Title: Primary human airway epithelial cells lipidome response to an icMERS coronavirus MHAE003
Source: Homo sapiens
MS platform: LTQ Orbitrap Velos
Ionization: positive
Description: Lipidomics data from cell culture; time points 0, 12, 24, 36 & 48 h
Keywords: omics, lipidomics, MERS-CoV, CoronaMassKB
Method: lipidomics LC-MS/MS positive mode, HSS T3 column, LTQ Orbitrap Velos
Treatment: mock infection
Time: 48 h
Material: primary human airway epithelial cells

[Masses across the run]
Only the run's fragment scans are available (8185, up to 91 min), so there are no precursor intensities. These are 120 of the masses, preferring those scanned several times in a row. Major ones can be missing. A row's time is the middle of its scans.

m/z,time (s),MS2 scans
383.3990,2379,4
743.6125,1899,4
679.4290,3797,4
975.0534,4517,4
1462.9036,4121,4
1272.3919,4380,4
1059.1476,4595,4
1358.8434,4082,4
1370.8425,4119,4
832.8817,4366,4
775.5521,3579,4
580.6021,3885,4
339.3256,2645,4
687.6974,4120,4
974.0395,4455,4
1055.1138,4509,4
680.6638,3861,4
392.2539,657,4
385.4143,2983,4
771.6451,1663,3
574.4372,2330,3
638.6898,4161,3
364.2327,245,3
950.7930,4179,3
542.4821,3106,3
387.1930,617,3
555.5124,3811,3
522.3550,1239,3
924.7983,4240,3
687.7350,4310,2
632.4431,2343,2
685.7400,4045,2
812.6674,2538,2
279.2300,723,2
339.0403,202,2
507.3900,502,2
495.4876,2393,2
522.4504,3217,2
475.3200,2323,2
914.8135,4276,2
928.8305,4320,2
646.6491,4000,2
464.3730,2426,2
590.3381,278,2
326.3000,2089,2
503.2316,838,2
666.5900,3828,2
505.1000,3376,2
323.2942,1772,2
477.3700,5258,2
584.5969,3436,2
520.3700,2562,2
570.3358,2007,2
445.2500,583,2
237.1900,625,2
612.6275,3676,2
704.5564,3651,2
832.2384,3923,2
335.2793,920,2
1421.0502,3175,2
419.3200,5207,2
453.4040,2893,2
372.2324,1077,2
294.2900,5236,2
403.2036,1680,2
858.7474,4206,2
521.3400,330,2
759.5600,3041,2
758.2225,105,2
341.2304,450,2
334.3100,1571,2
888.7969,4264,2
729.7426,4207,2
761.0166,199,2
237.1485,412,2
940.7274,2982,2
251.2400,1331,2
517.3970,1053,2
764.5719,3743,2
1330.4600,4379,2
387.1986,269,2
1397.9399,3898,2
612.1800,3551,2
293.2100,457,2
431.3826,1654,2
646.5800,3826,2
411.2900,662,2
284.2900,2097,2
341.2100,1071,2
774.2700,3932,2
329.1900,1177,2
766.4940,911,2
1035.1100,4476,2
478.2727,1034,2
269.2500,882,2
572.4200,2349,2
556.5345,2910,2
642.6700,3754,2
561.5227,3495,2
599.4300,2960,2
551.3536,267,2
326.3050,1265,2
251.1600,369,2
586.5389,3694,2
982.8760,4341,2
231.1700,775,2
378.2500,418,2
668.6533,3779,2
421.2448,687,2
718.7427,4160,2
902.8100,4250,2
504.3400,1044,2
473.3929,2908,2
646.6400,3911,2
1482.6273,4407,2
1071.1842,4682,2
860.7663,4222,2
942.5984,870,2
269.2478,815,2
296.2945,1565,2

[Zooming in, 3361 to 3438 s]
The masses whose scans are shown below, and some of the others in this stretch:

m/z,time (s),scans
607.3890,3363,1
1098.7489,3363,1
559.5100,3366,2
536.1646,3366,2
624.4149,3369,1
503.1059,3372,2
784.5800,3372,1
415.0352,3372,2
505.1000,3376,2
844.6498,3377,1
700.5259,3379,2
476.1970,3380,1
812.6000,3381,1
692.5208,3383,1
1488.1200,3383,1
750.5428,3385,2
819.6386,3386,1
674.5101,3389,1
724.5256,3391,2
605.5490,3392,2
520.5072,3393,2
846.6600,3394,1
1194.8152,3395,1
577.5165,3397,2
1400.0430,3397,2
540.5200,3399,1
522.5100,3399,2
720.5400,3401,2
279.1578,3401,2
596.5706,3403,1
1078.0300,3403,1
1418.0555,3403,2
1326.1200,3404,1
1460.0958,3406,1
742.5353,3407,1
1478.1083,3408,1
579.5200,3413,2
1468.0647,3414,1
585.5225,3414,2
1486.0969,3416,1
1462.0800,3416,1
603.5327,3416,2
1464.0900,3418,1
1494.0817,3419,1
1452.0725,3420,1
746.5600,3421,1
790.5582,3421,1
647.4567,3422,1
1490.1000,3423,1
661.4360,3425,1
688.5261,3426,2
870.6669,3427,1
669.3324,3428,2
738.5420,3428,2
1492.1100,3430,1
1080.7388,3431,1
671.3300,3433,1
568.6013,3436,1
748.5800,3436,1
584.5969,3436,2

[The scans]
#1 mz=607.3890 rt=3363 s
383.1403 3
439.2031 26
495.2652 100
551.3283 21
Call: C38H56O4P+; most likely C38H55O4P as [M+H]+. No structure assigned. (p = 0.88). Likely class: Organic phosphoric acids and derivatives.
Candidates for C38H55O4P [M+H]+, with the chance of each:
- CC(C)(C)c1ccc(OP(=O)(Oc2ccc(C(C)(C)C)cc2C(C)(C)C)Oc2ccc(C(C)(C)C)cc2C(C)(C)C)cc1 (in silico) 0.16
- (2-tert-butylphenyl) bis(2,4-ditert-butylphenyl) phosphate, CC(C)(C)c1ccc(OP(=O)(Oc2ccccc2C(C)(C)C)Oc2ccc(C(C)(C)C)cc2C(C)(C)C)c(C(C)(C)C)c1 0.04
- none of these 0.80
Peak formulas, by exact mass:
- 439.2031 C26H32O4P+
- 495.2652 C30H40O4P+
- 551.3283 C34H48O4P+ (C4H8 lost)

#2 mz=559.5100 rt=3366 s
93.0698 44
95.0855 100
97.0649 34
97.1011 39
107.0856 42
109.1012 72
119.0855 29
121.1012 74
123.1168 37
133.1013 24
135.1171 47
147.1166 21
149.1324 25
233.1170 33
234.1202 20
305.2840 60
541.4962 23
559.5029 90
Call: Formula candidates: C37H67O3+ 0.76. If right, neutral C37H66O3, [M+H]+. Under C37H67O3+: fragments: 541.4962 C37H65O2+, 305.2840 C21H37O+, 149.1324 C11H17+, 147.1166 C11H15+, 135.1171 C10H15+, 133.1013 C10H13+, 123.1168 C9H15+, 121.1012 C9H13+, 119.0855 C9H11+, 109.1012 C8H13+, 107.0856 C8H11+, 97.1011 C7H13+, 97.0649 C6H9O+, 95.0855 C7H11+, 93.0698 C7H9+.

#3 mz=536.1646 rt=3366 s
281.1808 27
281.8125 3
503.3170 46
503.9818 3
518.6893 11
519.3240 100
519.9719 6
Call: Likely siloxane background ion. A better scan would help confirm this. (p = 0.93)

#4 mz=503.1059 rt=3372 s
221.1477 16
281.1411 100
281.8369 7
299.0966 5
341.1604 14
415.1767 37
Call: Likely siloxane background ion. A better scan would help confirm this. (p = 0.93)

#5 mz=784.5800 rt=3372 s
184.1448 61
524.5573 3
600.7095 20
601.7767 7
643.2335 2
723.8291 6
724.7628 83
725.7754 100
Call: Best ion formula, uncertain: C44H83NO8P+. A better scan would help confirm this. Some main peaks are unassigned, so the spectrum may be mixed.

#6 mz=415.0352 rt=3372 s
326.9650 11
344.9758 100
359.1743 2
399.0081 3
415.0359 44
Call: Likely inorganic or metal-containing ion. (p = 0.80)

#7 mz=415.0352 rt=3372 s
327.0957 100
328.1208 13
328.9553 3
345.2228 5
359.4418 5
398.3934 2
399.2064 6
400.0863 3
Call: Likely inorganic or metal-containing ion. A better scan would help confirm this. (p = 0.78)

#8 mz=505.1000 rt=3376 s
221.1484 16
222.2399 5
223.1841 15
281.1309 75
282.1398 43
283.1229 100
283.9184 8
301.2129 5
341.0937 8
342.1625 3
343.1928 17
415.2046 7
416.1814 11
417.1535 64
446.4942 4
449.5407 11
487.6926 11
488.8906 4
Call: Likely siloxane background ion. A better scan would help confirm this. (p = 0.93)

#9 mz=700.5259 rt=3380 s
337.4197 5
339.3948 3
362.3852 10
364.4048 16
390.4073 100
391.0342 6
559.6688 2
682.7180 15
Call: Tentatively the lipid PE 34:1 (C39H76NO8P, [M+H-H2O]+). A better scan would help confirm this. (p = 0.65).
Peak formulas, by exact mass:
- 390.4073 C27H52N+

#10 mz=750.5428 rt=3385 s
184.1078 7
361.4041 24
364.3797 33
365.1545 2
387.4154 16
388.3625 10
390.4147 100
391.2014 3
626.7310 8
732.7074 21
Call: The ion is C43H77NO7P+. A better scan would help confirm this. Some main peaks are unassigned, so the spectrum may be mixed.

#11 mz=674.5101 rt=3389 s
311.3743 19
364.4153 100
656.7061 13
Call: Best ion formula, uncertain: C37H73NO7P+. Some main peaks are unassigned, so the spectrum may be mixed.

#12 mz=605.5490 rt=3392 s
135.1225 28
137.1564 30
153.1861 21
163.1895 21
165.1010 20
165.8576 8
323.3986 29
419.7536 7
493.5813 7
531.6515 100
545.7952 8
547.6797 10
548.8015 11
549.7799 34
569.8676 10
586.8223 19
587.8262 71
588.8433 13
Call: The ion is C39H73O4+. A better scan would help confirm this.

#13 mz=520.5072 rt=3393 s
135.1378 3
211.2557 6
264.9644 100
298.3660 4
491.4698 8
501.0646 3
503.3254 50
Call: The ion is C34H66NO2+. A better scan would help confirm this. Some main peaks are unassigned, so the spectrum may be mixed.

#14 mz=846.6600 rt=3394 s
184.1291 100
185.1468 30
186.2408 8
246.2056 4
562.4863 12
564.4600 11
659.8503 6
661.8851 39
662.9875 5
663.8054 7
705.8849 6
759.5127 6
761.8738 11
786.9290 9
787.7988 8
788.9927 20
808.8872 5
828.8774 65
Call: Best ion formula, uncertain: C54H88NO6+. Some main peaks are unassigned, so the spectrum may be mixed.

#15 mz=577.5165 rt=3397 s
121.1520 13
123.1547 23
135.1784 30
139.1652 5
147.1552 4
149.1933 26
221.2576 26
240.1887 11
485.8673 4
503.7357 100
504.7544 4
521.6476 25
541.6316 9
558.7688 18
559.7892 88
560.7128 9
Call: The ion is C37H69O4+. A better scan would help confirm this.

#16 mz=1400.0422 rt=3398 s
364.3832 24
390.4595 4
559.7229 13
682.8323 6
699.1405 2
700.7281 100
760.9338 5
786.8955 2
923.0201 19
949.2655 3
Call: Best ion formula, uncertain: C78H149N2O14P2+. Another ion of the same compound would help confirm this. Some main peaks are unassigned, so the spectrum may be mixed.

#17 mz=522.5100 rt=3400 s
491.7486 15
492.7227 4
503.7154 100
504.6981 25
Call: Likely inorganic or metal-containing ion. A better scan would help confirm this. (p = 0.78)

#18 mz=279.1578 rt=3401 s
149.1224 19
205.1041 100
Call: The ion is C16H23O4+. A better scan would help confirm this. Some main peaks are unassigned, so the spectrum may be mixed.

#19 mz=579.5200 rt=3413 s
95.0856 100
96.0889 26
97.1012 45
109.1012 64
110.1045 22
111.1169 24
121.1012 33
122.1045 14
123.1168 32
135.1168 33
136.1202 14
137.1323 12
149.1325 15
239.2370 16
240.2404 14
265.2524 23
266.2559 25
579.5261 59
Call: Low-mass fragments fit 149.1325 C11H17+, 137.1323 C10H17+, 135.1168 C10H15+, 123.1168 C9H15+, 121.1012 C9H13+, 111.1169 C8H15+, 109.1012 C8H13+, 97.1012 C7H13+, 95.0856 C7H11+.

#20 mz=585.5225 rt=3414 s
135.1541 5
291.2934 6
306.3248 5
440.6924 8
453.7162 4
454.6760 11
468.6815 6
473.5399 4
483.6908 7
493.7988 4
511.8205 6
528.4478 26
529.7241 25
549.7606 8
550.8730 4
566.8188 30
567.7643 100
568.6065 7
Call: The ion is C39H69O3+. Another ion of the same compound would help confirm this. Some main peaks are unassigned, so the spectrum may be mixed.

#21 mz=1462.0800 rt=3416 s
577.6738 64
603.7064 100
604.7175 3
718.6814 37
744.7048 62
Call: Best ion formula, uncertain: C78H156N2NaO16P2+. Another ion of the same compound would help confirm this. Some main peaks are unassigned, so the spectrum may be mixed.

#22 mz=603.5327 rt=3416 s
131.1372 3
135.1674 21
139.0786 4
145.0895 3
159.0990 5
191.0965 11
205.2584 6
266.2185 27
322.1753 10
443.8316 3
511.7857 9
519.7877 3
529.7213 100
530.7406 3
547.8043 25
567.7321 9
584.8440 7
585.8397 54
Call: The ion is C39H71O4+. A better scan would help confirm this.

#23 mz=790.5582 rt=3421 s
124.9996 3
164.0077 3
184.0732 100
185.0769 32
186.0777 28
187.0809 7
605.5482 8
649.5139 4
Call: Tentatively the lipid PS 36:1 (C42H80NO10P, [M+H]+). This spectrum alone may not be enough to confirm it. (p = 0.59).
Peak formulas, by exact mass:
- 184.0732 C5H15NO4P+
- 605.5482 C39H73O4+
- 649.5139 C36H74O7P+

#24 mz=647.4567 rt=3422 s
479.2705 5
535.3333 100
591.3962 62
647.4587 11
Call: [M+H]+ of C42H63O3P, probably Irgafos 168, CC(C)(C)c1ccc(OP(Oc2ccc(C(C)(C)C)cc2C(C)(C)C)Oc2ccc(C(C)(C)C)cc2C(C)(C)C)c(C(C)(C)C)c1. (p = 0.83). Likely class: Benzene and substituted derivatives.
Candidates for C42H63O3P [M+H]+, with the chance of each:
- Irgafos 168, CC(C)(C)c1ccc(OP(Oc2ccc(C(C)(C)C)cc2C(C)(C)C)Oc2ccc(C(C)(C)C)cc2C(C)(C)C)c(C(C)(C)C)c1 0.83
- none of these 0.17
Peak formulas, by exact mass:
- 479.2705 C30H40O3P+
- 535.3333 C34H48O3P+
- 591.3962 C38H56O3P+ (C4H8 lost)
- 647.4587 C42H64O3P+ (precursor)

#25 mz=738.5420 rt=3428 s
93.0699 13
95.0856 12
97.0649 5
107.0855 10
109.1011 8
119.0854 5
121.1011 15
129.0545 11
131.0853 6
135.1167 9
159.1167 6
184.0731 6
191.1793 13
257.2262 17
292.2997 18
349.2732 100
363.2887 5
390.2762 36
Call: C42H77NO7P+; most likely C42H76NO7P as [M+H]+. No structure assigned. (p = 0.98).
Peak formulas, by exact mass:
- 93.0699 C7H9+
- 95.0856 C7H11+
- 97.0649 C6H9O+
- 107.0855 C8H11+
- 109.1011 C8H13+
- 119.0854 C9H11+
- 121.1011 C9H13+
- 129.0545 C6H9O3+
- 131.0853 C10H11+
- 135.1167 C10H15+
- 159.1167 C12H15+
- 184.0731 C5H15NO4P+
- 191.1793 C14H23+
- 257.2262 C19H29+
- 292.2997 C20H38N+
- 349.2732 C22H37O3+
- 363.2887 C23H39O3+
- 390.2762 C20H41NO4P+

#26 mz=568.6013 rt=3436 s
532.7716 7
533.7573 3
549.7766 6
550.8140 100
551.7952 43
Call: The ion is C37H78NO2+. A better scan would help confirm this.

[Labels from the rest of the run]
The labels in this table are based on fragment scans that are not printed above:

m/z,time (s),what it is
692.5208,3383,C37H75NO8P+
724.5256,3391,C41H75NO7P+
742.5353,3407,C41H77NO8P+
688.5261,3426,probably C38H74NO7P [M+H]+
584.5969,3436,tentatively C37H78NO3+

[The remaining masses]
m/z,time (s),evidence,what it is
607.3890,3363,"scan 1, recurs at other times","probably C38H55O4P [M+H]+ (perhaps background, or a peak's tail)"
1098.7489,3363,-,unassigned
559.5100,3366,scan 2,unassigned
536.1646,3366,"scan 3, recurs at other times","probably a siloxane background ion (perhaps background, or a peak's tail)"
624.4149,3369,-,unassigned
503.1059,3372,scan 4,probably a siloxane background ion
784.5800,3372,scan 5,tentatively C44H83NO8P+ (the spectrum may be mixed)
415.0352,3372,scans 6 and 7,probably an inorganic or metal-containing ion
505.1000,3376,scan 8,probably a siloxane background ion
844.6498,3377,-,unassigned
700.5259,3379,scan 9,"tentatively PE 34:1, C39H76NO8P [M+H-H2O]+"
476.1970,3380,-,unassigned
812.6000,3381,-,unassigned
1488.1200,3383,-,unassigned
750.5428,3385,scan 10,probably C43H77NO7P+ (the spectrum may be mixed)
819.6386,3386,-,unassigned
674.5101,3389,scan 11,tentatively C37H73NO7P+ (the spectrum may be mixed)
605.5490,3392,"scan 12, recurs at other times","probably C39H73O4+ (perhaps background, or a peak's tail)"
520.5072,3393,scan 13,probably C34H66NO2+ (the spectrum may be mixed)
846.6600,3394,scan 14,tentatively C54H88NO6+ (the spectrum may be mixed)
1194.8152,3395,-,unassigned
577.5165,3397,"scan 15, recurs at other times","probably C37H69O4+ (perhaps background, or a peak's tail)"
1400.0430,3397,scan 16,tentatively C78H149N2O14P2+ (the spectrum may be mixed)
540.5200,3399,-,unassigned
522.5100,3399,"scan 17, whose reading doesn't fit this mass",unassigned
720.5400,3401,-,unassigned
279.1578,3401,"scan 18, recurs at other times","probably C16H23O4+ (the spectrum may be mixed) (perhaps background, or a peak's tail)"
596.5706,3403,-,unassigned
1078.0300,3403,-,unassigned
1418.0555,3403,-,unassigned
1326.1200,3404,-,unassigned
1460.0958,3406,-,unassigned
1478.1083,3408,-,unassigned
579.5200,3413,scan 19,unassigned
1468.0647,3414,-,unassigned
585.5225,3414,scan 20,probably C39H69O3+ (the spectrum may be mixed)
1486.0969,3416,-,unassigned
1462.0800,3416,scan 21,tentatively C78H156N2NaO16P2+ (the spectrum may be mixed)
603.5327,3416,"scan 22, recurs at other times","probably C39H71O4+ (perhaps background, or a peak's tail)"
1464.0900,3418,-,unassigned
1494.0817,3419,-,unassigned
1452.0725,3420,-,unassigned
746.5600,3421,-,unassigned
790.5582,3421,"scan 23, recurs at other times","tentatively PS 36:1, C42H80NO10P [M+H]+ (perhaps background, or a peak's tail)"
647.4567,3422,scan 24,"likely Irgafos 168, C42H63O3P [M+H]+, usually a lab contaminant"
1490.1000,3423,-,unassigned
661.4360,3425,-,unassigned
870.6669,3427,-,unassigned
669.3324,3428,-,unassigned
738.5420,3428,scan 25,probably C42H76NO7P [M+H]+
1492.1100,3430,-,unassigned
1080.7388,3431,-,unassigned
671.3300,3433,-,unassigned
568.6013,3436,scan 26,probably C37H78NO2+
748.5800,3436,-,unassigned